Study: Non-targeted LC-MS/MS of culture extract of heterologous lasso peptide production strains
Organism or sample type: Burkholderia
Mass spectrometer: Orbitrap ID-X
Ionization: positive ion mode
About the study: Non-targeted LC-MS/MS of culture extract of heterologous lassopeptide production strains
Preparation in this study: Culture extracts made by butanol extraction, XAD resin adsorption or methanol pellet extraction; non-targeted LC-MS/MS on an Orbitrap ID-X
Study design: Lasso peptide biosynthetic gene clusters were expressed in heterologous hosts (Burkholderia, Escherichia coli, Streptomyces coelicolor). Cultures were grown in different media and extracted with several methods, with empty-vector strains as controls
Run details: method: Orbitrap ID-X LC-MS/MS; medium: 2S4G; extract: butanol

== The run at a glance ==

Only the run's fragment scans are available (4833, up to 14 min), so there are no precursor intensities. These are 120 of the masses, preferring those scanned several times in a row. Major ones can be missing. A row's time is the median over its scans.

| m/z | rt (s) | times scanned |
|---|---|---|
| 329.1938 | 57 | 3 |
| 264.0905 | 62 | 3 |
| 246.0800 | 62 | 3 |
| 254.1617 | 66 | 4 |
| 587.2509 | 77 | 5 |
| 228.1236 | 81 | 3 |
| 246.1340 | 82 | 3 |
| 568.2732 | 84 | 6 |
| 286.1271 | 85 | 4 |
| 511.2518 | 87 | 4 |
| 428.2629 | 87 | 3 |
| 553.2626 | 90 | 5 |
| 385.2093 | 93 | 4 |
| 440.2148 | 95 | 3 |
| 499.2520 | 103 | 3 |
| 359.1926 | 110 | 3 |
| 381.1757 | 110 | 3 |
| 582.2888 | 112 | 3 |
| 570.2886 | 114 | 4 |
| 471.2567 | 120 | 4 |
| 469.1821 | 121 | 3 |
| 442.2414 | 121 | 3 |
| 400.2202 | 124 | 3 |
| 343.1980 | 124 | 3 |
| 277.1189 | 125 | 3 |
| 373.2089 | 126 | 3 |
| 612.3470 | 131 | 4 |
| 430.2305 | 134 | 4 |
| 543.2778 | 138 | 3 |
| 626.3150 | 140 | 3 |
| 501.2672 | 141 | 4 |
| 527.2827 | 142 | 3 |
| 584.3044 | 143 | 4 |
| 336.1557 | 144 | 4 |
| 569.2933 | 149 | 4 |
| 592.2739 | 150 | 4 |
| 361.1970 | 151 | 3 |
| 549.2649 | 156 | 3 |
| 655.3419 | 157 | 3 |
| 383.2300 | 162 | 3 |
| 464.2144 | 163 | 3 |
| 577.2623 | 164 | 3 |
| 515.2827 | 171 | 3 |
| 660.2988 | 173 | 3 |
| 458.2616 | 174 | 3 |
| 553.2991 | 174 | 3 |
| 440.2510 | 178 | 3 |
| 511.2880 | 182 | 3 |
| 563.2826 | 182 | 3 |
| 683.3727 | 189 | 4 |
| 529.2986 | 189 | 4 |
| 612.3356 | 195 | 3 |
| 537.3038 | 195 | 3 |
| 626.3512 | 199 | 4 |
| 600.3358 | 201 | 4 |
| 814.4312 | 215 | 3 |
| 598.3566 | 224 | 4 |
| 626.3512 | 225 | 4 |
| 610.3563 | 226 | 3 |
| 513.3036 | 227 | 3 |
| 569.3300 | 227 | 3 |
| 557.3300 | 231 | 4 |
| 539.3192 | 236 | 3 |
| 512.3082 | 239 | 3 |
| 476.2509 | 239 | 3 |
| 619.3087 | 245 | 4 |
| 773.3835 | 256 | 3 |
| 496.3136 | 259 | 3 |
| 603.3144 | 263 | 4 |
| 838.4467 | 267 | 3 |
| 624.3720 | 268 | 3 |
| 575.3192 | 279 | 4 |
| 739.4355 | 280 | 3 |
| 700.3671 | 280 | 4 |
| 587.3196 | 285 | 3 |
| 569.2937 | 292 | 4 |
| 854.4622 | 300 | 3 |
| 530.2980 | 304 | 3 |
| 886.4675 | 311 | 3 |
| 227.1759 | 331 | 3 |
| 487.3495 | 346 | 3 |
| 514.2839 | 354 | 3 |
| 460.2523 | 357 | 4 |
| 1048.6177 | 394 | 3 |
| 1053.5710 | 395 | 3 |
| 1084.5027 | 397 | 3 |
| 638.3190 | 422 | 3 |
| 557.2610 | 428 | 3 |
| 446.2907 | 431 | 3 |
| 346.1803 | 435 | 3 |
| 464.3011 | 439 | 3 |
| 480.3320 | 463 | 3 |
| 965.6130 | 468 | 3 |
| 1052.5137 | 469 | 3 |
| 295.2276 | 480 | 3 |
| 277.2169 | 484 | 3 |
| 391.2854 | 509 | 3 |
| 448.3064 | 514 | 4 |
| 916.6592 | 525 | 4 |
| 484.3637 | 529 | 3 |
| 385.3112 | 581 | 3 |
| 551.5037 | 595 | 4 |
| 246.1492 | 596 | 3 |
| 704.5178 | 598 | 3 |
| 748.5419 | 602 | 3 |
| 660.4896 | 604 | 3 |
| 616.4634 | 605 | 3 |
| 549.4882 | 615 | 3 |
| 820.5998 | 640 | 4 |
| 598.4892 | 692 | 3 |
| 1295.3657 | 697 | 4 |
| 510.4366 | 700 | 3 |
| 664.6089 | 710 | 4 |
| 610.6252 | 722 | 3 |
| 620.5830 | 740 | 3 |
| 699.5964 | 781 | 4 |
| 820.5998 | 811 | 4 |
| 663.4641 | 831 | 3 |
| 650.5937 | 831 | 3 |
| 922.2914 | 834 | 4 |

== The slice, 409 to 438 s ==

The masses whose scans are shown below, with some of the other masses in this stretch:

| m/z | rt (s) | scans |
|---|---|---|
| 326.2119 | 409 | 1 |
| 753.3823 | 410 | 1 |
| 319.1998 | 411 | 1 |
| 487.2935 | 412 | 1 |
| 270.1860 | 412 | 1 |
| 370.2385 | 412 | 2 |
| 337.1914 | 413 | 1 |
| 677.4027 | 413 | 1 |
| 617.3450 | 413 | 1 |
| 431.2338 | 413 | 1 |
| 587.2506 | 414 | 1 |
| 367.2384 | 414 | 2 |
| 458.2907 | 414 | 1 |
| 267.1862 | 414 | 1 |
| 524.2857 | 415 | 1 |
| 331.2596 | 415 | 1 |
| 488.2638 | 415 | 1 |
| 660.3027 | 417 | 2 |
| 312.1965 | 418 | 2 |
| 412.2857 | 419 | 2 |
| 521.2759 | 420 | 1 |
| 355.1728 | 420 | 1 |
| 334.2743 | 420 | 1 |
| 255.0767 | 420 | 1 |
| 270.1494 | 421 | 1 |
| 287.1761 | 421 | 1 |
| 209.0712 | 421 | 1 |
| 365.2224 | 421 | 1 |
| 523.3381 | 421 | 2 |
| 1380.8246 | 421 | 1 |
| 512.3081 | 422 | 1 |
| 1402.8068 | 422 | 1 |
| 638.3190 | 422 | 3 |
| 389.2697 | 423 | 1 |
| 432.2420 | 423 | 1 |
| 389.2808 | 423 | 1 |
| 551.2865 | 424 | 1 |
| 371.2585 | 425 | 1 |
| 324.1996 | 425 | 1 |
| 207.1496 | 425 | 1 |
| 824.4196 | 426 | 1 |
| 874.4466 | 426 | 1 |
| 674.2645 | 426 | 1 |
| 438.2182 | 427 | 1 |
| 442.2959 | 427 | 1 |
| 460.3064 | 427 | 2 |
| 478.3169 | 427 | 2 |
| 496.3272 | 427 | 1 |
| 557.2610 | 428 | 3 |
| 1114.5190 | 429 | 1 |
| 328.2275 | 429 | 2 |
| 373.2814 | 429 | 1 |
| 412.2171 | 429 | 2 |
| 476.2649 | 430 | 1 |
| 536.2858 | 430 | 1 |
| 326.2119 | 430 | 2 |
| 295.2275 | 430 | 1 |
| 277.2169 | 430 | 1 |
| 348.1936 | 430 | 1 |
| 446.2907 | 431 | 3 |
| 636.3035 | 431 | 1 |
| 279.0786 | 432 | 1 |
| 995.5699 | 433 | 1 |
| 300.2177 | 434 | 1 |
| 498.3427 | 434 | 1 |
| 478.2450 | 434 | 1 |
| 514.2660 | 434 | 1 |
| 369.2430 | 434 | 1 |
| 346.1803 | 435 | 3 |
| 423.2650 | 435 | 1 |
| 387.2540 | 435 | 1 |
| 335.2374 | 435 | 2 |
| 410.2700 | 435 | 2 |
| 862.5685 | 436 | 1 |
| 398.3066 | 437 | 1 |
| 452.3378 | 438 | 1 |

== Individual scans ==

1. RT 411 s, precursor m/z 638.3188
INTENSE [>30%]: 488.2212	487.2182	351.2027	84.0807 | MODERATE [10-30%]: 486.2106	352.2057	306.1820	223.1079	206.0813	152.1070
Likely formula C33H43N5O8 ([M+H]+, ion C33H44N5O8+). This scan alone may not settle the call. (p = 0.77).
Assigned peaks:
- 487.2182 C24H31N4O7+ (loss of C9H13NO)
- 352.2057 C26H26N+
- 306.1820 C16H24N3O3+
- 223.1079 C11H15N2O3+
- 206.0813 C11H12NO3+
- 152.1070 C9H14NO+
- 84.0807 C5H10N+

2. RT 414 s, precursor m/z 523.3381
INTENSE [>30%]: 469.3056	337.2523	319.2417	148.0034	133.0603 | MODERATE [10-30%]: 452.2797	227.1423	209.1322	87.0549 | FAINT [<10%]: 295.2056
C28H46N2O7, seen as [M+H]+. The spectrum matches Asn-CA, CC(CCC(=O)NC(CC(N)=O)C(=O)O)C1CCC2C3C(O)CC4CC(O)CCC4(C)C3CC(O)C12C (MSI level 2).
Assigned peaks:
- 469.3056 C28H41N2O4+ (loss of 3 H2O)
- 452.2797 C28H38NO4+
- 227.1423 C16H19O+
- 209.1322 C16H17+
- 133.0603 C4H9N2O3+ (piece *NC(CC(N)=O)C(=O)O)
- 87.0549 C3H7N2O+

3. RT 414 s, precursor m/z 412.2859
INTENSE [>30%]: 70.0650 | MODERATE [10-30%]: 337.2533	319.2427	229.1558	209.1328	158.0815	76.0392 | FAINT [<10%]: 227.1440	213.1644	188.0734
Mass differences fit C2H5NO2 to 337.2533. Ranked ion formulas (unconfirmed): C26H38NO3+ 0.74. If C26H38NO3+: assigned product ions: 337.2533 C24H33O+, 319.2427 C24H31+, 227.1440 C16H19O+, 213.1644 C16H21+, 209.1328 C16H17+, 158.0815 C7H12NO3+, 76.0392 C2H6NO2+, 70.0650 C4H8N+. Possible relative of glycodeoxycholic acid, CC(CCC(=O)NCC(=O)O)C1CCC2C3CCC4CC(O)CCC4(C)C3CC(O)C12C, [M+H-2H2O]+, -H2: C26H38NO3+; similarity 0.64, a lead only.

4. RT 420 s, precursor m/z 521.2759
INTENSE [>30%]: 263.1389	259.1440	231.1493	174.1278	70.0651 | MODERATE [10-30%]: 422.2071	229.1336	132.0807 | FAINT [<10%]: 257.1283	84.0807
Likely formula C29H36N4O5 ([M+H]+, ion C29H37N4O5+). (p = 0.85).
Assigned peaks:
- 422.2071 C24H28N3O4+ (loss of C5H9NO)
- 263.1389 C14H19N2O3+
- 259.1440 C15H19N2O2+
- 257.1283 C15H17N2O2+
- 231.1493 C14H19N2O+
- 229.1336 C14H17N2O+
- 174.1278 C12H16N+
- 132.0807 C9H10N+
- 84.0807 C5H10N+
- 70.0651 C4H8N+

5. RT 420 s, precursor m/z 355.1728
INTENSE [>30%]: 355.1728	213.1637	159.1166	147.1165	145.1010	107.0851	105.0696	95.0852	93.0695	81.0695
Fragments with one fitting formula: 159.1166 C12H15+, 147.1165 C11H15+, 145.1010 C11H13+, 107.0851 C8H11+, 105.0696 C8H9+, 95.0852 C7H11+, 93.0695 C7H9+, 81.0695 C6H9+. Ranked ion formulas (unconfirmed): C16H28NaO7+ 0.13.

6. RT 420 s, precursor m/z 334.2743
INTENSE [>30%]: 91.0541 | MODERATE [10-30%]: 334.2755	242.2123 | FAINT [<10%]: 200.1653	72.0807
Likely formula C21H36NO2 ([M]+, ion C21H36NO2+). (p = 0.92).
Chance of each structure for C21H36NO2 [M]+:
- C[N+](C)(CCCCCCCCCCCC(=O)O)Cc1ccccc1 (in silico) (0.23)
- other (0.77)
Assigned peaks:
- 334.2755 precursor
- 242.2123 C14H28NO2+ (loss of C7H8)
- 91.0541 C7H7+

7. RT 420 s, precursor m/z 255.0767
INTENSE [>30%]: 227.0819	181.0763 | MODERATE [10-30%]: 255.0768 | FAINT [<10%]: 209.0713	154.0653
The ion is C14H11N2O3+. (p = 1.00).
Assigned peaks:
- 255.0768 precursor
- 227.0819 C13H11N2O2+ (loss of CO)
- 209.0713 C13H9N2O+ (loss of CH2O2)
- 181.0763 C12H9N2+ (loss of C2H2O3)

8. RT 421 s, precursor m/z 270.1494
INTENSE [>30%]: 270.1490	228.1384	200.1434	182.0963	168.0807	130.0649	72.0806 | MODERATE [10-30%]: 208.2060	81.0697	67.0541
The ion is C17H20NO2+. (p = 0.99).
Assigned peaks:
- 270.1490 precursor
- 228.1384 C15H18NO+ (loss of C2H2O)
- 200.1434 C14H18N+ (loss of C3H2O2)
- 182.0963 C13H12N+ (loss of C4H8O2)
- 168.0807 C12H10N+ (loss of C5H10O2)
- 130.0649 C9H8N+ (loss of C8H12O2)
- 81.0697 C6H9+ (loss of C11H11NO2)
- 72.0806 C4H10N+ (loss of C13H10O2)
- 67.0541 C5H7+

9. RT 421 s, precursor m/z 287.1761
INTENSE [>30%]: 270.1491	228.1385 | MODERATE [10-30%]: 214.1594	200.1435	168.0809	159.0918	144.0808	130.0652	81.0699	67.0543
Tentative composition C17H23N2O2+. This ion alone may not settle the call. (p = 0.84).
Assigned peaks:
- 270.1491 C17H20NO2+ (loss of NH3)
- 228.1385 C15H18NO+ (loss of C2H5NO)
- 214.1594 C15H20N+ (loss of C2H3NO2)
- 200.1435 C14H18N+ (loss of C3H5NO2)
- 168.0809 C12H10N+ (loss of C5H13NO2)
- 159.0918 C10H11N2+ (loss of C7H12O2)
- 144.0808 C10H10N+ (loss of C7H13NO2)
- 130.0652 C9H8N+ (loss of C8H15NO2)
- 81.0699 C6H9+
- 67.0543 C5H7+

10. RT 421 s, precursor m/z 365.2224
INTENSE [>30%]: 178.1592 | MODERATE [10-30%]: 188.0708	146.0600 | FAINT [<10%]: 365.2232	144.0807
The ion is C23H29N2O2+. (p = 0.97).
Assigned peaks:
- 365.2232 precursor
- 188.0708 C11H10NO2+ (loss of C12H19N)
- 178.1592 C12H20N+ (loss of C11H9NO2)
- 146.0600 C9H8NO+
- 144.0807 C10H10N+

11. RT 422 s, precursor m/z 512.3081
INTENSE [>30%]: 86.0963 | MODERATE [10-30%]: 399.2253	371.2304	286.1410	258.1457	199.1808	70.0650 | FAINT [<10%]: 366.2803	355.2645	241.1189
Fragments with one fitting formula: 86.0963 C5H12N+, 70.0650 C4H8N+. Possible markers: 86.0963 (leucine or isoleucine immonium).

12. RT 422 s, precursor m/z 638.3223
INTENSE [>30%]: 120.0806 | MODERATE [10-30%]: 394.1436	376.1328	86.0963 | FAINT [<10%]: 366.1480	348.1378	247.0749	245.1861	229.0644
Likely formula C30H47N5O8S ([M+H]+, ion C30H48N5O8S+). (p = 0.97). Class: Polypeptides.
Assigned peaks:
- 394.1436 C18H24N3O5S+
- 376.1328 C18H22N3O4S+
- 366.1480 C17H24N3O4S+
- 120.0806 C8H10N+
- 86.0963 C5H12N+

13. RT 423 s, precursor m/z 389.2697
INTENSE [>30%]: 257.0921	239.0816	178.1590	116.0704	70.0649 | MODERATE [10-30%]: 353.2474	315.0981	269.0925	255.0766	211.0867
Mass differences fit 2 H2O to 353.2474. Fragments with one fitting formula: 116.0704 C5H10NO2+, 70.0649 C4H8N+. Possible markers: 70.0649 (proline immonium).

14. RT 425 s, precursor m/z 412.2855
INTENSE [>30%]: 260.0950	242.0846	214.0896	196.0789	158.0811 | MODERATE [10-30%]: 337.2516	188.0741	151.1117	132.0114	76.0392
Tentative composition C26H38NO3+. Much of the strong signal is not assigned to this ion.

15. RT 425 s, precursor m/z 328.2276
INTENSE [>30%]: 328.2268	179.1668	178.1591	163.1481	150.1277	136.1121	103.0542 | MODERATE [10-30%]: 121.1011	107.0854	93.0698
Likely formula C21H29NO2 ([M+H]+, ion C21H30NO2+). (p = 0.87). Class: Carboxylic acids and derivatives.
Assigned peaks:
- 328.2268 precursor
- 178.1591 C12H20N+ (loss of C9H10O2)
- 163.1481 C12H19+ (loss of C9H11NO2)
- 150.1277 C10H16N+ (loss of C11H14O2)
- 136.1121 C9H14N+ (loss of C12H16O2)
- 121.1011 C9H13+
- 107.0854 C8H11+
- 103.0542 C8H7+
- 93.0698 C7H9+

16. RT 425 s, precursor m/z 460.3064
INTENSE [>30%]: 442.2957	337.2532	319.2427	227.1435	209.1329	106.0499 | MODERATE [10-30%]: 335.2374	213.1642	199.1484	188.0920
Neutral formula C27H45NO7 ([M+H-2H2O]+); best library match Ser-CA, SMILES CC(CCC(=O)NC(CO)C(=O)O)C1CCC2C3C(O)CC4CC(O)CCC4(C)C3CC(O)C12C.
Assigned peaks:
- 442.2957 C27H40NO4+ (loss of H2O)
- 337.2532 C24H33O+ (loss of C3H9NO4)
- 319.2427 C24H31+
- 227.1435 C16H19O+
- 213.1642 C16H21+
- 209.1329 C16H17+
- 199.1484 C15H19+
- 188.0920 C8H14NO4+ (piece *C(C)CCC(=O)NC(CO)C(=O)O)
- 106.0499 C3H8NO3+

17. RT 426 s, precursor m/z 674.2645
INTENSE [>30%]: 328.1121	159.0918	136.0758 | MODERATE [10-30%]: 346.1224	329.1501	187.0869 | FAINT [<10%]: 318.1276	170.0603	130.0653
The ion is C35H40N5O7S+. (p = 0.99). Class: Polypeptides.
Assigned peaks:
- 187.0869 C11H11N2O+
- 159.0918 C10H11N2+
- 136.0758 C8H10NO+

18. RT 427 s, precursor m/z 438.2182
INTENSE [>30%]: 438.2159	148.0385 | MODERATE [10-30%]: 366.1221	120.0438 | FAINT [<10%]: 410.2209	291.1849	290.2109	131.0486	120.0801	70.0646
Fragments with one fitting formula: 70.0646 C4H8N+. Possible markers: 70.0646 (proline immonium).

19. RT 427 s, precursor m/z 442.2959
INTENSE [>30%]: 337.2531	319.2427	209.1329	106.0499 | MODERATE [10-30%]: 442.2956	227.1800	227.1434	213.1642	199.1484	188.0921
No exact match. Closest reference: Ser-DCA, CC(CCC(=O)NC(CO)C(=O)O)C1CCC2C3CCC4CC(O)CCC4(C)C3CC(O)C12C ([M+H-2H2O]+ 444.3108), shifted by -2.0157 (-H2). (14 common, 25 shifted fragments) That gives C27H40NO4+.
Assigned peaks:
- 442.2956 precursor
- 337.2531 C24H33O+ (loss of C3H7NO3)
- 319.2427 C24H31+ (loss of C3H9NO4)
- 227.1800 C17H23+
- 227.1434 C16H19O+
- 213.1642 C16H21+
- 209.1329 C16H17+
- 199.1484 C15H19+
- 188.0921 C8H14NO4+
- 106.0499 C3H8NO3+

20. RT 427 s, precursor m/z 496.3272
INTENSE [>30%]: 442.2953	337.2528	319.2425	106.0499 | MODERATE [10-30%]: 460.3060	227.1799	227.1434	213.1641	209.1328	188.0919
Appears at about the same time as scan 16, and together they fit one molecule, C27H45NO7, as [M+H-2H2O]+ there and [M+H]+ here. Neutral formula C27H45NO7 ([M+H]+); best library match Ser-CA, SMILES CC(CCC(=O)NC(CO)C(=O)O)C1CCC2C3C(O)CC4CC(O)CCC4(C)C3CC(O)C12C. No standard was run, so an isomer is possible. Belongs to Steroids and steroid derivatives.
Assigned peaks:
- 460.3060 C27H42NO5+ (loss of 2 H2O)
- 442.2953 C27H40NO4+ (loss of 3 H2O)
- 337.2528 C24H33O+
- 319.2425 C24H31+
- 227.1799 C17H23+
- 227.1434 C16H19O+
- 213.1641 C16H21+
- 209.1328 C16H17+
- 188.0919 C8H14NO4+ (piece *C(C)CCC(=O)NC(CO)C(=O)O)
- 106.0499 C3H8NO3+

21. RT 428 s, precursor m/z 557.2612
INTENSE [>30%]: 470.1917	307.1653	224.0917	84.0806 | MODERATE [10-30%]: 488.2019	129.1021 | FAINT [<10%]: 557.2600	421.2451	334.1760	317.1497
Likely formula C28H36N4O8 ([M+H]+, ion C28H37N4O8+). (p = 0.82).
Assigned peaks:
- 557.2600 precursor
- 488.2019 C24H30N3O8+ (loss of C4H7N)
- 470.1917 C24H28N3O7+ (loss of C4H9NO)
- 421.2451 C21H33N4O5+ (loss of C7H4O3)
- 334.1760 C17H24N3O4+
- 317.1497 C17H21N2O4+
- 307.1653 C16H23N2O4+
- 224.0917 C11H14NO4+
- 129.1021 C6H13N2O+
- 84.0806 C5H10N+

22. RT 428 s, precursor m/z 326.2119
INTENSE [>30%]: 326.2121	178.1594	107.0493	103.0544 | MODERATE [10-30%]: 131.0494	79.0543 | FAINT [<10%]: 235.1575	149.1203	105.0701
The ion is C21H28NO2+. (p = 0.99). Class: Phenylpropanoic acids.
Assigned peaks:
- 326.2121 precursor
- 178.1594 C12H20N+ (loss of C9H8O2)
- 131.0494 C9H7O+ (loss of C12H21NO)
- 107.0493 C7H7O+
- 105.0701 C8H9+
- 103.0544 C8H7+
- 79.0543 C6H7+

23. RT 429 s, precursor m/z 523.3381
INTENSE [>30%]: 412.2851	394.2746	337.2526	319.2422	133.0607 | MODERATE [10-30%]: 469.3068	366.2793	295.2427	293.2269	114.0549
C28H46N2O7, [M+H]+, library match (level 2). SMILES CC(CCC(=O)NCC(=O)NCC(=O)O)C1CCC2C3C(O)CC4CC(O)CCC4(C)C3CC(O)C12C Alternative with the same formula: CC(CCC(=O)NCC(=O)O)C1CCC2C3C(O)CC4CC(O)CCC4(C)C3CC(NCC(=O)O)C12C.
Assigned peaks:
- 469.3068 C28H41N2O4+ (loss of 3 H2O)
- 412.2851 C26H38NO3+
- 394.2746 C26H36NO2+
- 366.2793 C25H36NO+
- 295.2427 C22H31+
- 133.0607 C4H9N2O3+
- 114.0549 C5H8NO2+

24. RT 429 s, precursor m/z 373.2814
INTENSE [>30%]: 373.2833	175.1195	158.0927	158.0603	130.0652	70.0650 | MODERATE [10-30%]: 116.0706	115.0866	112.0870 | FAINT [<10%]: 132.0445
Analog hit: 3-hydroxytetradecanoyl arginine | CCCCCCCCCCCC(O)CC(=O)NC(CCCNC(=N)N)C(=O)O | [M+H]+ | delta -28.0313 | -C2H4. (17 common, 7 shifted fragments) Ion C18H37N4O4+, neutral C18H36N4O4. The formula is firmer than the structure.
Assigned peaks:
- 373.2833 precursor
- 175.1195 C6H15N4O2+ (loss of C12H22O2)
- 158.0927 C6H12N3O2+
- 130.0652 C9H8N+
- 116.0706 C5H10NO2+
- 115.0866 C5H11N2O+
- 112.0870 C5H10N3+
- 70.0650 C4H8N+

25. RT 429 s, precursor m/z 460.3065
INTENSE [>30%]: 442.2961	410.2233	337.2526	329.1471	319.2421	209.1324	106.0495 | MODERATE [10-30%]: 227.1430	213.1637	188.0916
The ion is C27H42NO5+. (p = 1.00). Class: Steroids and steroid derivatives.
Assigned peaks:
- 442.2961 C27H40NO4+ (loss of H2O)
- 337.2526 C24H33O+ (loss of C3H9NO4)
- 319.2421 C24H31+
- 227.1430 C16H19O+
- 213.1637 C16H21+
- 209.1324 C16H17+
- 188.0916 C8H14NO4+
- 106.0495 C3H8NO3+

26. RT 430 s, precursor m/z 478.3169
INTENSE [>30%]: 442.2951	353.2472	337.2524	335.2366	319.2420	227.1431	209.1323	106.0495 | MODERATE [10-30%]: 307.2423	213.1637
Appears at about the same time as scan 16, and the two masses fit one molecule, C27H45NO7, as [M+H-2H2O]+ there and [M+H-H2O]+ here. That would make the ion C27H44NO6+.
Assigned peaks:
- 442.2951 C27H40NO4+ (loss of 2 H2O)
- 353.2472 C24H33O2+
- 337.2524 C24H33O+
- 335.2366 C24H31O+
- 319.2420 C24H31+
- 227.1431 C16H19O+
- 213.1637 C16H21+
- 209.1323 C16H17+
- 106.0495 C3H8NO3+

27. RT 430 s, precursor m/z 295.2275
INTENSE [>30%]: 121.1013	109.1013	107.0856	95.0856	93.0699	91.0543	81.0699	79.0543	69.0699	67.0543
The ion is C18H31O3+. (p = 1.00).
Assigned peaks:
- 121.1013 C9H13+ (loss of C9H18O3)
- 109.1013 C8H13+ (loss of C10H18O3)
- 107.0856 C8H11+ (loss of C10H20O3)
- 95.0856 C7H11+
- 93.0699 C7H9+
- 91.0543 C7H7+
- 81.0699 C6H9+
- 79.0543 C6H7+
- 69.0699 C5H9+
- 67.0543 C5H7+

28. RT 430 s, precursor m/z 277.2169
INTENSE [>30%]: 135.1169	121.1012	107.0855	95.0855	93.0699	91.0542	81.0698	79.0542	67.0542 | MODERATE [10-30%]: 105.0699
The ion is C18H29O2+. (p = 1.00).
Assigned peaks:
- 135.1169 C10H15+ (loss of C8H14O2)
- 121.1012 C9H13+ (loss of C9H16O2)
- 107.0855 C8H11+ (loss of C10H18O2)
- 105.0699 C8H9+ (loss of C10H20O2)
- 95.0855 C7H11+ (loss of C11H18O2)
- 93.0699 C7H9+ (loss of C11H20O2)
- 91.0542 C7H7+ (loss of C11H22O2)
- 81.0698 C6H9+ (loss of C12H20O2)
- 79.0542 C6H7+ (loss of C12H22O2)
- 67.0542 C5H7+

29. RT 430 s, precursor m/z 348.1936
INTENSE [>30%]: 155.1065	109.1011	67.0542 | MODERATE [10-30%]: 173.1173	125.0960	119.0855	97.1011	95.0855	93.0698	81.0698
Tentative composition C21H27NNaO2+. This ion alone may not settle the call. (p = 0.87).
Assigned peaks:
- 155.1065 C9H15O2+ (loss of C12H12NNa)
- 125.0960 C8H13O+
- 119.0855 C9H11+
- 109.1011 C8H13+
- 97.1011 C7H13+
- 95.0855 C7H11+
- 93.0698 C7H9+
- 81.0698 C6H9+
- 67.0542 C5H7+

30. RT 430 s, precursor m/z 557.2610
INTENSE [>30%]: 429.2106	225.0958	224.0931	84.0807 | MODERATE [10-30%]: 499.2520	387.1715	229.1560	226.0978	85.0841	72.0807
Likely formula C28H36N4O8 ([M+H]+, ion C28H37N4O8+). This scan alone may not settle the call. (p = 0.77).
Assigned peaks:
- 429.2106 C19H31N3O8+•
- 84.0807 C5H10N+
- 72.0807 C4H10N+

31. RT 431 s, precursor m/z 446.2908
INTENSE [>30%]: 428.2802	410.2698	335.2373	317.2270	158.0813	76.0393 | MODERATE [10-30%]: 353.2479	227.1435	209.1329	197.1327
Tentatively 7-oxo-glycodeoxycholate, CC(CCC(=O)NCC(=O)O)C1CCC2C3C(=O)CC4CC(O)CCC4(C)C3CC(O)C12C or a related isomer (C26H41NO6, [M+H-H2O]+). (p = 0.52). Class: Steroids and steroid derivatives.
Chance of each structure for C26H41NO6 [M+H-H2O]+:
- 7-oxo-glycodeoxycholate, CC(CCC(=O)NCC(=O)O)C1CCC2C3C(=O)CC4CC(O)CCC4(C)C3CC(O)C12C (0.42)
- other (0.58)
Assigned peaks:
- 428.2802 C26H38NO4+ (loss of H2O)
- 410.2698 C26H36NO3+ (loss of 2 H2O)
- 353.2479 C24H33O2+ (loss of C2H7NO3)
- 335.2373 C24H31O+
- 317.2270 C24H29+
- 227.1435 C16H19O+
- 209.1329 C16H17+
- 197.1327 C15H17+
- 158.0813 C7H12NO3+
- 76.0393 C2H6NO2+

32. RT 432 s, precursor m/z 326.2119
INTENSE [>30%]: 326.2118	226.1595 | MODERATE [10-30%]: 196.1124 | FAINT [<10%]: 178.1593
The ion is C21H28NO2+. (p = 0.98).
Assigned peaks:
- 326.2118 precursor
- 226.1595 C16H20N+ (loss of C5H8O2)
- 196.1124 C14H14N+ (loss of C7H14O2)

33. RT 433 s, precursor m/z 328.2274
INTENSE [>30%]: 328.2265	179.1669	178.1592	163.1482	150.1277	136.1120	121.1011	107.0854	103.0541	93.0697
Likely formula C21H29NO2 ([M+H]+, ion C21H30NO2+). (p = 0.87). Class: Carboxylic acids and derivatives.
Assigned peaks:
- 328.2265 precursor
- 178.1592 C12H20N+ (loss of C9H10O2)
- 163.1482 C12H19+ (loss of C9H11NO2)
- 150.1277 C10H16N+ (loss of C11H14O2)
- 136.1120 C9H14N+ (loss of C12H16O2)
- 121.1011 C9H13+
- 107.0854 C8H11+
- 103.0541 C8H7+
- 93.0697 C7H9+

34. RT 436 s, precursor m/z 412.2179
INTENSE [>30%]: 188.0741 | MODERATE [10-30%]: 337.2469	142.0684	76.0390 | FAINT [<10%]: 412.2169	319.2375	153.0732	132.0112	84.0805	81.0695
Fragments with one fitting formula: 84.0805 C5H10N+, 81.0695 C6H9+, 76.0390 C2H6NO2+.

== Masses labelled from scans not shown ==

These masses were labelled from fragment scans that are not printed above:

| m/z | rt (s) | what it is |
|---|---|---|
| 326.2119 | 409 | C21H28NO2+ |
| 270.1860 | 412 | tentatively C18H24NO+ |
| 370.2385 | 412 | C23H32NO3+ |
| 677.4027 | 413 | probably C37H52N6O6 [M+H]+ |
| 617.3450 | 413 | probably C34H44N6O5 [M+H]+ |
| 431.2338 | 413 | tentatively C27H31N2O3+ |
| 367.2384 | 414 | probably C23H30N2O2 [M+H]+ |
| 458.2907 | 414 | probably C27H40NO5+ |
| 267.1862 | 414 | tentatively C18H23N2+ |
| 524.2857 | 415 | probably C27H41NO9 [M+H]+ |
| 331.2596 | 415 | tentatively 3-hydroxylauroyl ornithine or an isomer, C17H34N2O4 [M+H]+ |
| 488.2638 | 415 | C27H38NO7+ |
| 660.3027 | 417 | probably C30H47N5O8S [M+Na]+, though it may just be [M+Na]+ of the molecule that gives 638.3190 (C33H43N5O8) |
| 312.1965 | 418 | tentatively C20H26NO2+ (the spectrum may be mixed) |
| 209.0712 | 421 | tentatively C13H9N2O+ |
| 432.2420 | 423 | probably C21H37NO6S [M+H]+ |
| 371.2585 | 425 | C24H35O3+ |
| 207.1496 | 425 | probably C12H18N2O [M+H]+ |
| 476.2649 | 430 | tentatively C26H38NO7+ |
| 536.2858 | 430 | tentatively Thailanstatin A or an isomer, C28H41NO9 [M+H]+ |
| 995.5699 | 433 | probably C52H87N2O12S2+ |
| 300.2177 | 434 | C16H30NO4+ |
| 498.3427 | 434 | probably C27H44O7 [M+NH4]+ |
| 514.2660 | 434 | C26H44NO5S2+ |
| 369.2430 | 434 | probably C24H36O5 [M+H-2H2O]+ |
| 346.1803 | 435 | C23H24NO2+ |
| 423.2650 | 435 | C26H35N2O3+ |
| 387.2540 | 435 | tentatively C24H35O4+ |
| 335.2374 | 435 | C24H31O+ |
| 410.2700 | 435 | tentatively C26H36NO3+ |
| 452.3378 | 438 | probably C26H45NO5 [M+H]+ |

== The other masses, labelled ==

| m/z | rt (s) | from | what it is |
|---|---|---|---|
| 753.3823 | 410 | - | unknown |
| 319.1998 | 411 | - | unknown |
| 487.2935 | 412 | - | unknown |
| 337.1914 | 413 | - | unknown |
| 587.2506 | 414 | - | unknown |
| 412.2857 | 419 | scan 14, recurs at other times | tentatively C26H38NO3+ (the spectrum may be mixed) (perhaps background, or a peak's tail) |
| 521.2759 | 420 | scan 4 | probably C29H36N4O5 [M+H]+ |
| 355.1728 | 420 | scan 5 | unknown |
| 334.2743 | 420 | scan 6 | probably C21H36NO2 [M]+ |
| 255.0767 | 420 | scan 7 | C14H11N2O3+ |
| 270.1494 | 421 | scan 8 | C17H20NO2+ |
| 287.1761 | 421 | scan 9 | tentatively C17H23N2O2+ |
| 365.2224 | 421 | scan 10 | C23H29N2O2+ |
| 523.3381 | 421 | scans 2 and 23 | putatively Asn-CA, C28H46N2O7 [M+H]+ |
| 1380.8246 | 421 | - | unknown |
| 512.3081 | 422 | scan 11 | unknown |
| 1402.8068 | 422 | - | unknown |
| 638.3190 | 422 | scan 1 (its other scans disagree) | probably C33H43N5O8 [M+H]+ |
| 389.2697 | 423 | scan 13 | unknown |
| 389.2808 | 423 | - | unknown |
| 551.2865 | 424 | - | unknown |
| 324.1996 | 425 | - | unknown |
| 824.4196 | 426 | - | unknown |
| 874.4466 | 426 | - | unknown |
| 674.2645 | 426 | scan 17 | C35H40N5O7S+ |
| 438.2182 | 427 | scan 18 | unknown |
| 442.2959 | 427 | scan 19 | C27H40NO4+ |
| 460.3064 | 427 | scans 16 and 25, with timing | probably [M+H-2H2O]+ of the molecule that gives 496.3272 (putatively Ser-CA) |
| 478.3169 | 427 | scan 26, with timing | probably [M+H-H2O]+ of the molecule that gives 496.3272 (putatively Ser-CA) |
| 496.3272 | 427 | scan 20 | putatively Ser-CA, C27H45NO7 [M+H]+ |
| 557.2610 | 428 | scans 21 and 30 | probably C28H36N4O8 [M+H]+ |
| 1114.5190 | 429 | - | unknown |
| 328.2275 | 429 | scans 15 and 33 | probably C21H29NO2 [M+H]+ |
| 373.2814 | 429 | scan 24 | probably C18H36N4O4 [M+H]+ |
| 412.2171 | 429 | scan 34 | unknown |
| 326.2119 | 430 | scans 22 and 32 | C21H28NO2+ |
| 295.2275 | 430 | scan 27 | C18H31O3+ |
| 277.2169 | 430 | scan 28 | C18H29O2+ |
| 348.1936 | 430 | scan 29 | tentatively C21H27NNaO2+ |
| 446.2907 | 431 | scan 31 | tentatively 7-oxo-glycodeoxycholate or an isomer, C26H41NO6 [M+H-H2O]+ |
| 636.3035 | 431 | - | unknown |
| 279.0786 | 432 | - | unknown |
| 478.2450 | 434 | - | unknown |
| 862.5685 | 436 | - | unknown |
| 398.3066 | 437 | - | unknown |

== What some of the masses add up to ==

- At 427 s, 3 masses probably come from one molecule, putatively Ser-CA (C27H45NO7): 496.3272 [M+H]+, 478.3169 [M+H-H2O]+ and 460.3064 [M+H-2H2O]+.